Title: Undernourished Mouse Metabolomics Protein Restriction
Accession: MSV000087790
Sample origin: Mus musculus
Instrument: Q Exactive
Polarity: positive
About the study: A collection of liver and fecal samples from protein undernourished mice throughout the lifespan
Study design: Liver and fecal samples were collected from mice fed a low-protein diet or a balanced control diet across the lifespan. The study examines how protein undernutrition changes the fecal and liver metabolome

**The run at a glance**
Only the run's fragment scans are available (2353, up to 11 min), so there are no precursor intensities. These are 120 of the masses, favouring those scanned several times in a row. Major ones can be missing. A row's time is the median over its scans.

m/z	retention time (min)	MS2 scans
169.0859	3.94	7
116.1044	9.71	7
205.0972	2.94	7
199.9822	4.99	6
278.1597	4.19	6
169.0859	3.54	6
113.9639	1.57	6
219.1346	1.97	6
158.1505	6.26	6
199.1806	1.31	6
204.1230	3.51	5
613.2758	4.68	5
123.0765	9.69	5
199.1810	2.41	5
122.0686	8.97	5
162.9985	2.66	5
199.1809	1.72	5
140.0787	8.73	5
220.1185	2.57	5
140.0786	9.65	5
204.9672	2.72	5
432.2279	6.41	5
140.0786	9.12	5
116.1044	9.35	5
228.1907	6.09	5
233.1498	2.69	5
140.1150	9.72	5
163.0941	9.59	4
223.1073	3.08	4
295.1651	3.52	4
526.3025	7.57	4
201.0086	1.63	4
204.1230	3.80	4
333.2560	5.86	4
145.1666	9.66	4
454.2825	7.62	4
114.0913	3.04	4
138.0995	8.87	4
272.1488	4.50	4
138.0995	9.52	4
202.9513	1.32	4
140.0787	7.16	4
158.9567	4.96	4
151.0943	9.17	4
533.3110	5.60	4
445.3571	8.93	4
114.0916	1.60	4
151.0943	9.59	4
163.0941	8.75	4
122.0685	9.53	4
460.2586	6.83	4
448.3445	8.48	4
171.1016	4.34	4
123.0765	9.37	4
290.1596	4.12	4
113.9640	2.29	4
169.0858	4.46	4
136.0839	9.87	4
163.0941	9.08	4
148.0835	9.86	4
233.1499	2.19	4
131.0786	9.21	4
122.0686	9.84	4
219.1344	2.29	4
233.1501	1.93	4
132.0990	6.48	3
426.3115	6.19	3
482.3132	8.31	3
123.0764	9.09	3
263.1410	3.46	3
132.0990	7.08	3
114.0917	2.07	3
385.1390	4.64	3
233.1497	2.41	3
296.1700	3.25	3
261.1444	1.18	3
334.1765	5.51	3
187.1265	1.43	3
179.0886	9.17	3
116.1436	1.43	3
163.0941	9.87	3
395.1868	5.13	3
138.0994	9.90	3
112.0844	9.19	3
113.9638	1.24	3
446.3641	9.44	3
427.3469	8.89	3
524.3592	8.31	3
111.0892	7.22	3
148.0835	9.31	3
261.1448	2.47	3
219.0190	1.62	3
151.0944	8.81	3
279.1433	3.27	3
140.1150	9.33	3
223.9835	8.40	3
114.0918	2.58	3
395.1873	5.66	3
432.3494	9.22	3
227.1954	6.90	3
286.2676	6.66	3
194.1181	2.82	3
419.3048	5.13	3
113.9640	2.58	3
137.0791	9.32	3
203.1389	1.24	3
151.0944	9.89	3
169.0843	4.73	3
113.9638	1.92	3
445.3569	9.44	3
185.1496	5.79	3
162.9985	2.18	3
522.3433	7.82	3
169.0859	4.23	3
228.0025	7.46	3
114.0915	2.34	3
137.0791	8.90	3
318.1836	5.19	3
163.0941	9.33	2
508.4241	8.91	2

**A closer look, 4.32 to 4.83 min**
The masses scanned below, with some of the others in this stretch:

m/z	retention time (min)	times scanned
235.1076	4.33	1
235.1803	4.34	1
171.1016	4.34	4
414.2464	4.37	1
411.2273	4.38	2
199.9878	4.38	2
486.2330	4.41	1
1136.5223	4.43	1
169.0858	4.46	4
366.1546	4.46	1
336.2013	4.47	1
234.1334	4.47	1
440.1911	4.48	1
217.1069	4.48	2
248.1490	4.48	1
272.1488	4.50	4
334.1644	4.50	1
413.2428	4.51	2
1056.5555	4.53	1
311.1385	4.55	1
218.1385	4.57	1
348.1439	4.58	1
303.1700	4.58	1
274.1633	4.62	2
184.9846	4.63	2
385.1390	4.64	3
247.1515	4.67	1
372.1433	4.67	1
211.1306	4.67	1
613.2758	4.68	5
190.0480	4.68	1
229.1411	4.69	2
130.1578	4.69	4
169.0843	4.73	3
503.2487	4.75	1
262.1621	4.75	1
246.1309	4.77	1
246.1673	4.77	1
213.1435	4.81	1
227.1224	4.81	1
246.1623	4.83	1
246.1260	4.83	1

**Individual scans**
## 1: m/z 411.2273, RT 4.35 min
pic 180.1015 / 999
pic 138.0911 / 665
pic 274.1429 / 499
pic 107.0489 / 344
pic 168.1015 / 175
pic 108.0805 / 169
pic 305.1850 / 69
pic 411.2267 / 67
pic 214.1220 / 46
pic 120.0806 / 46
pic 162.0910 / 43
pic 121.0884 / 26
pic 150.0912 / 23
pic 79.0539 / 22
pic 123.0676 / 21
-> Ion C24H31N2O4+, likely [M+H]+ of C24H30N2O4; structure open.
Peak assignments:
- 107.0489 = C7H7O+
- 108.0805 = C7H10N+
- 120.0806 = C8H10N+
- 138.0911 = C8H12NO+
- 162.0910 = C10H12NO+
- 168.1015 = C9H14NO2+
- 180.1015 = C10H14NO2+
- 214.1220 = C14H16NO+ (loss of C10H15NO3)
- 274.1429 = C16H20NO3+ (loss of C8H11NO)
- 305.1850 = C17H25N2O3+ (loss of C7H6O)
- 411.2267 = C24H31N2O4+ (precursor)

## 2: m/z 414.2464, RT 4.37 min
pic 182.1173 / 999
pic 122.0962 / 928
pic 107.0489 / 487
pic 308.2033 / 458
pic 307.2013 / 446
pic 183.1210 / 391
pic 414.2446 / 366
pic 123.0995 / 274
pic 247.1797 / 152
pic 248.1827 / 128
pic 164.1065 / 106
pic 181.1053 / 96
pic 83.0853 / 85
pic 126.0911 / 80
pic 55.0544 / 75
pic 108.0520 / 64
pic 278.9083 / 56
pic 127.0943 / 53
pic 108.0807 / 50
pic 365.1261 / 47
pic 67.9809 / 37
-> Low-mass fragments fit 83.0853 C6H11+, 55.0544 C4H7+.

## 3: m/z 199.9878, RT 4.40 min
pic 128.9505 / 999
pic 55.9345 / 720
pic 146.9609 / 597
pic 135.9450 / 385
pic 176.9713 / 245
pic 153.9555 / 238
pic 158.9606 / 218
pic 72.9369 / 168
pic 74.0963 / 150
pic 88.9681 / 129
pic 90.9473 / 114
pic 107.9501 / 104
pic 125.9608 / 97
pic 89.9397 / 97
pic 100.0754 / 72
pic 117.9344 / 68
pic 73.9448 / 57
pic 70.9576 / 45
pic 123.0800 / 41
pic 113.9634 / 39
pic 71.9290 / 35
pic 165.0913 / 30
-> Likely inorganic or metal-containing ion.

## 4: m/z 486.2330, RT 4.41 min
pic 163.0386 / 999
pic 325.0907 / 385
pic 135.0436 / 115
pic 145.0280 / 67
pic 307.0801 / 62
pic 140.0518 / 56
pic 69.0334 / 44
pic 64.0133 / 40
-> Ion C23H36NO10+, likely [M+NH4]+ of C23H32O10; structure open. Likely class: Cinnamic acids and derivatives.
Peak assignments:
- 69.0334 = C4H5O+
- 135.0436 = C8H7O2+
- 145.0280 = C9H5O2+
- 163.0386 = C9H7O3+
- 325.0907 = C15H17O8+ (loss of C8H19NO2)

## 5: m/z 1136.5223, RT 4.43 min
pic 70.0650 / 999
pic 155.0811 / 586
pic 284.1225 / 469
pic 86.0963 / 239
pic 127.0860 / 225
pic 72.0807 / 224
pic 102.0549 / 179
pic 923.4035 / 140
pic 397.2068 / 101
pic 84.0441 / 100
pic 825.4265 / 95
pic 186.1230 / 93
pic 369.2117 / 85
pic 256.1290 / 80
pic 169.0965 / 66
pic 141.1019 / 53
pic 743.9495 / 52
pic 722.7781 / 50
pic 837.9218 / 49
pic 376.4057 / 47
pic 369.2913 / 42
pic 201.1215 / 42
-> Low-mass fragments fit 102.0549 C4H8NO2+, 86.0963 C5H12N+, 72.0807 C4H10N+, 70.0650 C4H8N+. Often a marker: 86.0963 (leucine or isoleucine immonium), 70.0650 (proline immonium); isomers are possible.

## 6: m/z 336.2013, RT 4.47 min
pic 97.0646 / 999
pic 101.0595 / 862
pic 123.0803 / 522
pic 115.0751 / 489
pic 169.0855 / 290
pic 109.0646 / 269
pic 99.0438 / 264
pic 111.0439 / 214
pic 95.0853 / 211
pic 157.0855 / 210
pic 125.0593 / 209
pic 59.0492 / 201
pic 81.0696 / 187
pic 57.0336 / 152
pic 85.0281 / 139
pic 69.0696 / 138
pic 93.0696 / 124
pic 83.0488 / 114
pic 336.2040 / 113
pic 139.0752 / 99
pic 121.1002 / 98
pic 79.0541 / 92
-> Ion C15H30NO7+, likely [M+NH4]+ of C15H26O7; structure open.
Peak assignments:
- 57.0336 = C3H5O+
- 59.0492 = C3H7O+
- 69.0696 = C5H9+
- 79.0541 = C6H7+
- 81.0696 = C6H9+
- 83.0488 = C5H7O+
- 85.0281 = C4H5O2+
- 93.0696 = C7H9+
- 95.0853 = C7H11+
- 97.0646 = C6H9O+
- 99.0438 = C5H7O2+
- 101.0595 = C5H9O2+
- 109.0646 = C7H9O+
- 111.0439 = C6H7O2+
- 115.0751 = C6H11O2+
- 121.1002 = C9H13+
- 123.0803 = C8H11O+
- 125.0593 = C7H9O2+
- 139.0752 = C8H11O2+
- 157.0855 = C8H13O3+ (loss of C7H17NO4)
- 169.0855 = C9H13O3+
- 336.2040 = C15H30NO7+ (precursor)

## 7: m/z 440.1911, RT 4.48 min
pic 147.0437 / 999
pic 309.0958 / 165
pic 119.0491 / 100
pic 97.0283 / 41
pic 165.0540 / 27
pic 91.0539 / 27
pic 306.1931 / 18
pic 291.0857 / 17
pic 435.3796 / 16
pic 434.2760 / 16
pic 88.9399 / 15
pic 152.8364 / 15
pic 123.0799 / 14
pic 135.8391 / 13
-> Ion formula probably C21H30NO9+.
Structure candidates for C21H26O9 [M+NH4]+, most likely first:
- O=C(C=Cc1ccc(O)cc1)OC1C(OC2CC=CCC2O)OC(CO)C(O)C1O 10%
- none of these 90%
Peak assignments:
- 97.0283 = C5H5O2+
- 119.0491 = C8H7O+
- 147.0437 = C9H7O2+
- 309.0958 = C15H17O7+ (loss of C6H13NO2)

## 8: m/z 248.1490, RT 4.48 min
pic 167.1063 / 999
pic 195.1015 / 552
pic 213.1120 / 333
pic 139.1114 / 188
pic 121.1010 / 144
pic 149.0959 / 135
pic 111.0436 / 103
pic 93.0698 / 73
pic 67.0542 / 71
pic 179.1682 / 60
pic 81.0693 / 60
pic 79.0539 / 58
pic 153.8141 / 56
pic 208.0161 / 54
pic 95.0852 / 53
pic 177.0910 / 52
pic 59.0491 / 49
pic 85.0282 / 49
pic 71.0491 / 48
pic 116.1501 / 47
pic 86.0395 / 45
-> Ion C11H22NO5+, likely [M+NH4]+ of C11H18O5; structure open.
Structure candidates for C11H18O5 [M+NH4]+, most likely first:
- 4-oxoundecanedioic acid, O=C(O)CCCCCCC(=O)CCC(=O)O (in silico) 13%
- 6-oxoundecanedioic acid, O=C(O)CCCCC(=O)CCCCC(=O)O 4%
- 5-oxoundecanedioic acid, O=C(O)CCCCCC(=O)CCCC(=O)O 3%
- none of these 80%
Peak assignments:
- 59.0491 = C3H7O+ (loss of C8H15NO4)
- 67.0542 = C5H7+ (loss of C6H15NO5)
- 71.0491 = C4H7O+ (loss of C7H15NO4)
- 79.0539 = C6H7+
- 81.0693 = C6H9+ (loss of C5H13NO5)
- 85.0282 = C4H5O2+ (loss of C7H17NO3)
- 93.0698 = C7H9+
- 95.0852 = C7H11+ (loss of C4H11NO5)
- 111.0436 = C6H7O2+
- 121.1010 = C9H13+
- 139.1114 = C9H15O+ (loss of C2H7NO4)
- 149.0959 = C10H13O+
- 167.1063 = C10H15O2+
- 177.0910 = C11H13O2+
- 195.1015 = C11H15O3+ (loss of 2 H2O + NH3)
- 213.1120 = C11H17O4+ (loss of H2O + NH3)

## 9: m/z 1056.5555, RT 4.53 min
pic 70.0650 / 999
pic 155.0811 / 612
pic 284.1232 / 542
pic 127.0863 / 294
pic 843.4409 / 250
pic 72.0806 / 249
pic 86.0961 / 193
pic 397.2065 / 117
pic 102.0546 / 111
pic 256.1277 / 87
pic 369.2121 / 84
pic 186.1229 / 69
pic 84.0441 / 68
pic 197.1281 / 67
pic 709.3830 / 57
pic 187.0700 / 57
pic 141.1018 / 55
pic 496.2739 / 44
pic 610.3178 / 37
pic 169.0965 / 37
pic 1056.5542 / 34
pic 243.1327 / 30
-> Ion formula probably C46H78N11O17+.
Peak assignments:
- 70.0650 = C4H8N+
- 72.0806 = C4H10N+
- 84.0441 = C4H6NO+
- 86.0961 = C5H12N+
- 102.0546 = C4H8NO2+
- 127.0863 = C6H11N2O+
- 141.1018 = C7H13N2O+
- 155.0811 = C7H11N2O2+
- 186.1229 = C8H16N3O2+
- 197.1281 = C10H17N2O2+
- 1056.5542 = C46H78N11O17+ (precursor)

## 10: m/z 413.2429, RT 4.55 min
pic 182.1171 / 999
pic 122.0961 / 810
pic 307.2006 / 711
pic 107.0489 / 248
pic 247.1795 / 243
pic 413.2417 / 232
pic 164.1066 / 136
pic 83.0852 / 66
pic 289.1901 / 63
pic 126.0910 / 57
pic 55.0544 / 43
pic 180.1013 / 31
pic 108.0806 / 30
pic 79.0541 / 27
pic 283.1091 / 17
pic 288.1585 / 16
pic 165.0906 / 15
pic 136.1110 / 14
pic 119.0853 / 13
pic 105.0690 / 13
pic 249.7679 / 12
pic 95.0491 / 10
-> Ion formula probably C24H33N2O4+.
Peak assignments:
- 55.0544 = C4H7+
- 83.0852 = C6H11+
- 107.0489 = C7H7O+
- 122.0961 = C8H12N+
- 126.0910 = C7H12NO+
- 164.1066 = C10H14NO+
- 182.1171 = C10H16NO2+
- 247.1795 = C15H23N2O+ (loss of C9H10O3)
- 289.1901 = C17H25N2O2+ (loss of C7H8O2)
- 307.2006 = C17H27N2O3+ (loss of C7H6O)
- 413.2417 = C24H33N2O4+ (precursor)

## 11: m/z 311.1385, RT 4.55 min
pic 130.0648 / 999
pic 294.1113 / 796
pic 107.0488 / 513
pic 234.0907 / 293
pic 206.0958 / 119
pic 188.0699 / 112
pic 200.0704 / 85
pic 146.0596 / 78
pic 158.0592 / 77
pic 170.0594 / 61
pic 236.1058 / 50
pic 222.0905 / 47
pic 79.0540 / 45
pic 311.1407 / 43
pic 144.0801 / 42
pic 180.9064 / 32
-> [M+H]+ of C18H18N2O3; a weak lead is O=C(O)C(Cc1c[nH]c2ccccc12)NCc1ccc(O)cc1 or something close to it.
Structure candidates for C18H18N2O3 [M+H]+, most likely first:
- O=C(O)C(Cc1c[nH]c2ccccc12)NCc1ccc(O)cc1 31%
- none of these 69%
Peak assignments:
- 79.0540 = C6H7+
- 107.0488 = C7H7O+
- 130.0648 = C9H8N+ (loss of C9H11NO3)
- 144.0801 = C10H10N+ (loss of C8H9NO3)
- 146.0596 = C9H8NO+ (loss of C9H11NO2)
- 158.0592 = C10H8NO+ (loss of C8H11NO2)
- 170.0594 = C11H8NO+ (loss of C7H11NO2)
- 188.0699 = C11H10NO2+ (loss of C7H9NO)
- 200.0704 = C12H10NO2+ (loss of C6H9NO)
- 206.0958 = C15H12N+ (loss of C3H7NO3)
- 222.0905 = C15H12NO+ (loss of C3H7NO2)
- 234.0907 = C16H12NO+ (loss of C2H7NO2)
- 236.1058 = C16H14NO+ (loss of C2H5NO2)
- 294.1113 = C18H16NO3+ (loss of NH3)
- 311.1407 = C18H19N2O3+ (precursor)

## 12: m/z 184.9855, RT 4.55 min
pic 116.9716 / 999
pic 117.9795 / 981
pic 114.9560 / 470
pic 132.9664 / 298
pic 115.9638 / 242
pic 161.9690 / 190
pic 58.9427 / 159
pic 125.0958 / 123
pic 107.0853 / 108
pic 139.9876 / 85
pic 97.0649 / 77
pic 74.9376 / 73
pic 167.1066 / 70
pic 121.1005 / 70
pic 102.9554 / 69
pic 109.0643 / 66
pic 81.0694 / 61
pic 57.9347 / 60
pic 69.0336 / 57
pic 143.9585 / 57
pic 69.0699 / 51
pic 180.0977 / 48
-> Likely inorganic or metal-containing ion.

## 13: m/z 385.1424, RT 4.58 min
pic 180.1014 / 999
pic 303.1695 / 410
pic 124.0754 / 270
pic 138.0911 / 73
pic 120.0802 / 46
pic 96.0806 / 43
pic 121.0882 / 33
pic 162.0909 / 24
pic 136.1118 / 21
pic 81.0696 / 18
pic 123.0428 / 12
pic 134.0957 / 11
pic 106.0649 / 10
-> Candidate ion formulas, none certain: C17H25N2O6S+, score 0.16.

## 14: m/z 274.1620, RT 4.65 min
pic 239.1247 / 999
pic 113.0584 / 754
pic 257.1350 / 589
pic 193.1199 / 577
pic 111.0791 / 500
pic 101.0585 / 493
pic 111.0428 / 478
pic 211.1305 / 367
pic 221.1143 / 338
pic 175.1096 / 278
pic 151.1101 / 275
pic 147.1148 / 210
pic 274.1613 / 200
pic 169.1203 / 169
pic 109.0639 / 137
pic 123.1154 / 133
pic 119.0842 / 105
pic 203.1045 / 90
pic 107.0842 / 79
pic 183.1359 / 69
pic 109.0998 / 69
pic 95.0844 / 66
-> Ion C13H24NO5+, likely [M+NH4]+ of C13H20O5; structure open.

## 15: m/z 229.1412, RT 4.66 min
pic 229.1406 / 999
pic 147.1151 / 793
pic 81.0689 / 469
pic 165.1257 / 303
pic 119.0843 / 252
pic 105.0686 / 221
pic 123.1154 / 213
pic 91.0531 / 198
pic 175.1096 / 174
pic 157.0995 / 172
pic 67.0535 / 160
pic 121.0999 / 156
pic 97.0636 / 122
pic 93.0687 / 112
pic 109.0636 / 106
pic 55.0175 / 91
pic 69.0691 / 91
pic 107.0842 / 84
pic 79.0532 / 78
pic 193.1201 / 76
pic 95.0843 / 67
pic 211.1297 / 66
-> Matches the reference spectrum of FA 12:2;O2: C12H20O4, ion [M+H]+. Belongs to fatty acid.
Peak assignments:
- 55.0175 = C3H3O+ (loss of C9H18O3)
- 67.0535 = C5H7+ (loss of C7H14O4)
- 69.0691 = C5H9+ (loss of C7H12O4)
- 79.0532 = C6H7+ (loss of C6H14O4)
- 81.0689 = C6H9+ (loss of C6H12O4)
- 91.0531 = C7H7+
- 93.0687 = C7H9+ (loss of C5H12O4)
- 95.0843 = C7H11+ (loss of C5H10O4)
- 97.0636 = C6H9O+ (loss of C6H12O3)
- 105.0686 = C8H9+
- 107.0842 = C8H11+ (loss of C4H10O4)
- 109.0636 = C7H9O+ (loss of C5H12O3)
- 119.0843 = C9H11+
- 121.0999 = C9H13+ (loss of C3H8O4)
- 123.1154 = C9H15+ (loss of C3H6O4)
- 157.0995 = C12H13+
- 165.1257 = C11H17O+ (loss of CH2O2 + H2O)

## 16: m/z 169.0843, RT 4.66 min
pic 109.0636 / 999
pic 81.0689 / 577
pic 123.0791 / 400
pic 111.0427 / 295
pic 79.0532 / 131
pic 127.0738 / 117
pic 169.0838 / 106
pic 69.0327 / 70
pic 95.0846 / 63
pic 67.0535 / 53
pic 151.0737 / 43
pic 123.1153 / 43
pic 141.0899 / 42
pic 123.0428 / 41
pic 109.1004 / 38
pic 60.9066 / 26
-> Ion C9H13O3+, likely [M+H]+ of C9H12O3; structure open.
Structure candidates for C9H12O3 [M+H]+, most likely first:
- 3-methyl-2-(3-oxobutyl)-2H-furan-5-one, CC(=O)CCC1OC(=O)C=C1C 40%
- 3,5-dimethyl-5-(2-oxopropyl)furan-2-one, CC(=O)CC1(C)C=C(C)C(=O)O1 10%
- CC(=O)CCC1=C(C)COC1=O (in silico) 5%
- none of these 45%
Peak assignments:
- 67.0535 = C5H7+ (loss of C4H6O3)
- 69.0327 = C4H5O+ (loss of C5H8O2)
- 79.0532 = C6H7+ (loss of C3H6O3)
- 81.0689 = C6H9+ (loss of C3H4O3)
- 95.0846 = C7H11+ (loss of C2H2O3)
- 109.0636 = C7H9O+ (loss of C2H4O2)
- 111.0427 = C6H7O2+ (loss of C3H6O)
- 123.0428 = C7H7O2+ (loss of C2H6O)
- 123.0791 = C8H11O+ (loss of CH2O2)
- 127.0738 = C7H11O2+ (loss of C2H2O)
- 141.0899 = C8H13O2+ (loss of CO)
- 151.0737 = C9H11O2+ (loss of H2O)

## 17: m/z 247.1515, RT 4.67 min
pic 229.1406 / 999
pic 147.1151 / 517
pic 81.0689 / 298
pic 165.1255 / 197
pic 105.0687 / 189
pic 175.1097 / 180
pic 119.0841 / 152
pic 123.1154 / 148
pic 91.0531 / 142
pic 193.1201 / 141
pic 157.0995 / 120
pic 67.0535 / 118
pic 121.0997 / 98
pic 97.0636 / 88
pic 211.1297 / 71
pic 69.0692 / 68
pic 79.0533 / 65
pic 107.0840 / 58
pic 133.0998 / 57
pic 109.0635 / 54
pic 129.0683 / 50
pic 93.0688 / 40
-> Ion C12H23O5+, likely [M+H]+ of C12H22O5; structure open.

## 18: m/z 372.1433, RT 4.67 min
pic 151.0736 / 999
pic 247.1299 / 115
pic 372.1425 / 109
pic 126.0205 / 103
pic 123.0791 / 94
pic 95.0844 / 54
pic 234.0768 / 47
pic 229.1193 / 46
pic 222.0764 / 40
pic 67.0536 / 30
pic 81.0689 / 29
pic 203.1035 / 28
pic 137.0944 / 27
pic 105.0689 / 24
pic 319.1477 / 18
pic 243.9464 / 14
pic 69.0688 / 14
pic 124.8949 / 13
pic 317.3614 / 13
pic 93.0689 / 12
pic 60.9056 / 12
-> Ion C17H26NO6S+, likely [M+H]+ of C17H25NO6S; structure open. Some main peaks are unassigned, so the spectrum may be mixed.

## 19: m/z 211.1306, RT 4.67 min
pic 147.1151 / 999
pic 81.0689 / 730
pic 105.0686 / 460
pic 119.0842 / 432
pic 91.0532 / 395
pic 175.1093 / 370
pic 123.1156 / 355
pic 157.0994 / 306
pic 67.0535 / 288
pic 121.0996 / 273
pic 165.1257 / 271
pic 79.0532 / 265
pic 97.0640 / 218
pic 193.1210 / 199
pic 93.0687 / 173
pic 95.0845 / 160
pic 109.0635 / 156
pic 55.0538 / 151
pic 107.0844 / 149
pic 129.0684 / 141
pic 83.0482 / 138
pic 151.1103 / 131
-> Comes out with scan 15, and the two masses fit one molecule, C12H20O4, as [M+H]+ there and [M+H-H2O]+ here. So this ion is probably C12H19O3+.
Peak assignments:
- 55.0538 = C4H7+ (loss of C8H12O3)
- 67.0535 = C5H7+ (loss of C7H12O3)
- 79.0532 = C6H7+ (loss of C6H12O3)
- 81.0689 = C6H9+ (loss of C6H10O3)
- 83.0482 = C5H7O+ (loss of C7H12O2)
- 91.0532 = C7H7+ (loss of C5H12O3)
- 93.0687 = C7H9+ (loss of C5H10O3)
- 95.0845 = C7H11+ (loss of C5H8O3)
- 97.0640 = C6H9O+ (loss of C6H10O2)
- 105.0686 = C8H9+ (loss of C4H10O3)
- 107.0844 = C8H11+ (loss of C4H8O3)
- 109.0635 = C7H9O+ (loss of C5H10O2)
- 119.0842 = C9H11+ (loss of C3H8O3)
- 121.0996 = C9H13+ (loss of C3H6O3)
- 123.1156 = C9H15+ (loss of C3H4O3)
- 129.0684 = C10H9+
- 151.1103 = C10H15O+ (loss of C2H4O2)
- 165.1257 = C11H17O+ (loss of CH2O2)
- 193.1210 = C12H17O2+ (loss of H2O)

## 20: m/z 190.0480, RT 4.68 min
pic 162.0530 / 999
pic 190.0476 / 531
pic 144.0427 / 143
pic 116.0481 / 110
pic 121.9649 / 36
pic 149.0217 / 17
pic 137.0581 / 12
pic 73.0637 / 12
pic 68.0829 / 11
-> Candidate ion formulas, none certain: C8H9NNaO3+, score 0.10. Neutral losses: CO to 162.0530, CH2O2 to 144.0427, C2H2O3 to 116.0481.

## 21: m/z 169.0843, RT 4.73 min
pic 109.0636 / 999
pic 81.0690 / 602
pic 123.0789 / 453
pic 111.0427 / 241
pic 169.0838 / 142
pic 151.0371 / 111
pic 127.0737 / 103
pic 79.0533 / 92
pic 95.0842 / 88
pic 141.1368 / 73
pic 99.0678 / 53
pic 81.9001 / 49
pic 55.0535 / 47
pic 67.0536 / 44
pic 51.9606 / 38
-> Ion C9H13O3+, likely [M+H]+ of C9H12O3; structure open.
Structure candidates for C9H12O3 [M+H]+, most likely first:
- 3-methyl-2-(3-oxobutyl)-2H-furan-5-one, CC(=O)CCC1OC(=O)C=C1C 40%
- 3,5-dimethyl-5-(2-oxopropyl)furan-2-one, CC(=O)CC1(C)C=C(C)C(=O)O1 10%
- CC(=O)CCC1=C(C)COC1=O (in silico) 5%
- none of these 45%
Peak assignments:
- 55.0535 = C4H7+ (loss of C5H6O3)
- 67.0536 = C5H7+ (loss of C4H6O3)
- 79.0533 = C6H7+ (loss of C3H6O3)
- 81.0690 = C6H9+ (loss of C3H4O3)
- 95.0842 = C7H11+ (loss of C2H2O3)
- 109.0636 = C7H9O+ (loss of C2H4O2)
- 111.0427 = C6H7O2+ (loss of C3H6O)
- 123.0789 = C8H11O+ (loss of CH2O2)
- 127.0737 = C7H11O2+ (loss of C2H2O)

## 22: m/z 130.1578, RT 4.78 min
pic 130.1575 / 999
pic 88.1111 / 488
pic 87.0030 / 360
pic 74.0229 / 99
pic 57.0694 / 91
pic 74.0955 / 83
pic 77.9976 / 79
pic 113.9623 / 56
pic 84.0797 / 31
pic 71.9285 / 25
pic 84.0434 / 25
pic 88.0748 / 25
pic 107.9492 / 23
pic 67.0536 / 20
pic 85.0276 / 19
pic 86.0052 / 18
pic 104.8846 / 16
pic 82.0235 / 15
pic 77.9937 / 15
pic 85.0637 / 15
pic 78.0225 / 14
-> Composition C8H20N+; not identified further. Likely class: Organonitrogen compounds. This scan alone may not settle the call.
Peak assignments:
- 57.0694 = C4H9+ (loss of C4H11N)
- 74.0955 = C4H12N+ (loss of C4H8)
- 88.1111 = C5H14N+ (loss of C3H6)
- 130.1575 = C8H20N+ (precursor)

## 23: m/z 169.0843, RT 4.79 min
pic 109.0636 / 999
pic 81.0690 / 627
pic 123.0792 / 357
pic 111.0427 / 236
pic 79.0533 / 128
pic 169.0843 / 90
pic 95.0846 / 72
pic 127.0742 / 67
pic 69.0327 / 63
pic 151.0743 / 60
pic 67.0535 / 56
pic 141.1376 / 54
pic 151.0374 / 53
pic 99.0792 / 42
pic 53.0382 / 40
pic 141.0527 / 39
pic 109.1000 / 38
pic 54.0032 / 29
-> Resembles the [M+H-H2O]+ spectrum of Vanylglycol (COc1cc(C(O)CO)ccc1O, m/z 167.0703); the precursor differs by +H2. That gives C9H13O3+. The link is tentative.
Peak assignments:
- 53.0382 = C4H5+ (loss of C5H8O3)
- 67.0535 = C5H7+ (loss of C4H6O3)
- 79.0533 = C6H7+ (loss of C3H6O3)
- 81.0690 = C6H9+ (loss of C3H4O3)
- 109.0636 = C7H9O+ (loss of C2H4O2)
- 111.0427 = C6H7O2+ (loss of C3H6O)
- 123.0792 = C8H11O+ (loss of CH2O2)
- 127.0742 = C7H11O2+ (loss of C2H2O)
- 151.0743 = C9H11O2+ (loss of H2O)
- 169.0843 = C9H13O3+ (precursor)

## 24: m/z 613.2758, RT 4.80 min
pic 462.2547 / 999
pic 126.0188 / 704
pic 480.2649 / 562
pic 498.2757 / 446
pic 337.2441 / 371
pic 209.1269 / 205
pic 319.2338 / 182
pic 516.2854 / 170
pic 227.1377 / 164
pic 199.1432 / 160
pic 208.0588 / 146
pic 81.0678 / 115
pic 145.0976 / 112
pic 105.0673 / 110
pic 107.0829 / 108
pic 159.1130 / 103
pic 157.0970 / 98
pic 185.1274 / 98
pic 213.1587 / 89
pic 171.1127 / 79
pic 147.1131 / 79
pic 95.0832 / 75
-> Ion formula probably C26H49N2O10S2+. This scan alone may not settle the call.
Structure candidates for C26H45NO10S2 [M+NH4]+, most likely first:
- 3-Sulfocholyltaurine, CC(CCC(=O)NCCS(=O)(=O)O)C1CCC2C3C(O)CC4CC(OS(=O)(=O)O)CCC4(C)C3CC(O)C12C 10%
- CC(CCC(=O)NCCS(=O)(=O)O)C1CCC2C3C(OS(=O)(=O)O)CC4CC(O)CCC4(C)C3CC(O)C12C 5%
- CC(CCC(=O)NCCS(=O)(=O)O)C1CCC2C3C(OS(=O)(=O)O)C(O)C4CC(O)CCC4(C)C3CCC12C 3%
- none of these 82%
Peak assignments:
- 105.0673 = C3H9N2O2+
- 107.0829 = C3H11N2O2+
- 126.0188 = C5H4NO3+
- 145.0976 = C6H13N2O2+
- 147.1131 = C6H15N2O2+
- 157.0970 = C7H13N2O2+
- 159.1130 = C7H15N2O2+
- 171.1127 = C8H15N2O2+
- 185.1274 = C9H17N2O2+
- 199.1432 = C10H19N2O2+
- 209.1269 = C11H17N2O2+
- 213.1587 = C11H21N2O2+
- 227.1377 = C11H19N2O3+

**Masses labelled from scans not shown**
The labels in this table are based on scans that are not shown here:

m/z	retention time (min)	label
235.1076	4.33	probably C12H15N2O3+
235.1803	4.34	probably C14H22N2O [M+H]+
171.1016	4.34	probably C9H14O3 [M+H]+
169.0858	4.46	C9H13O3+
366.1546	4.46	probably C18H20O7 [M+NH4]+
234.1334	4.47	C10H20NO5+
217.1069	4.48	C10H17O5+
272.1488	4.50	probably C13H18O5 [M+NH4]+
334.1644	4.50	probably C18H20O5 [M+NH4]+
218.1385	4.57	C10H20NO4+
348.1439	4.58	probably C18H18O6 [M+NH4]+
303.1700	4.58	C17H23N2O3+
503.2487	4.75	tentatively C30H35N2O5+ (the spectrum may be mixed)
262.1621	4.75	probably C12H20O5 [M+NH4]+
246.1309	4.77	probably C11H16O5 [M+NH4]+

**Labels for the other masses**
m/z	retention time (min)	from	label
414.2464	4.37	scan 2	unknown
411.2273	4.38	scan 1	probably C24H30N2O4 [M+H]+
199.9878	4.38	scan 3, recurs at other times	probably an inorganic or metal-containing ion (perhaps background, or a peak's tail)
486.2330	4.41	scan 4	probably C23H32O10 [M+NH4]+
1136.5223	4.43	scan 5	unknown
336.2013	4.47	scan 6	probably C15H26O7 [M+NH4]+
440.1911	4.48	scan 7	tentatively C21H30NO9+
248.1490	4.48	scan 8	probably C11H18O5 [M+NH4]+
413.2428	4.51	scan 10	tentatively C24H33N2O4+
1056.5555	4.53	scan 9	tentatively C46H78N11O17+
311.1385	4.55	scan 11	tentatively O=C(O)C(Cc1c[nH]c2ccccc12)NCc1ccc(O)cc1 or an isomer, C18H18N2O3 [M+H]+
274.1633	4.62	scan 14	probably C13H20O5 [M+NH4]+
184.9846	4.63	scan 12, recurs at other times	probably an inorganic or metal-containing ion (perhaps background, or a peak's tail)
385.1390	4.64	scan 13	unknown
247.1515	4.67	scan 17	probably C12H22O5 [M+H]+
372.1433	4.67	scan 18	probably C17H25NO6S [M+H]+ (the spectrum may be mixed)
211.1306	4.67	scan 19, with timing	probably [M+H-H2O]+ of the molecule that gives 229.1411 (putatively FA 12:2;O2)
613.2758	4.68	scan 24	tentatively C26H49N2O10S2+
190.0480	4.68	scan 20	unknown
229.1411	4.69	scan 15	putatively FA 12:2;O2, C12H20O4 [M+H]+
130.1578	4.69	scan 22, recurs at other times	probably C8H20N+ (perhaps background, or a peak's tail)
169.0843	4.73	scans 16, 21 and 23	probably C9H12O3 [M+H]+
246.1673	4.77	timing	probably [M+NH4]+ of the molecule that gives 229.1411 (putatively FA 12:2;O2)
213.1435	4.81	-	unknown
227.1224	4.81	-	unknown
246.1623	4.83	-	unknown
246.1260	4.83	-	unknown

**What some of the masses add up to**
- At 4.69 min, 3 masses probably come from one molecule, putatively FA 12:2;O2 (C12H20O4): 229.1411 [M+H]+, 246.1673 [M+NH4]+ and 211.1306 [M+H-H2O]+.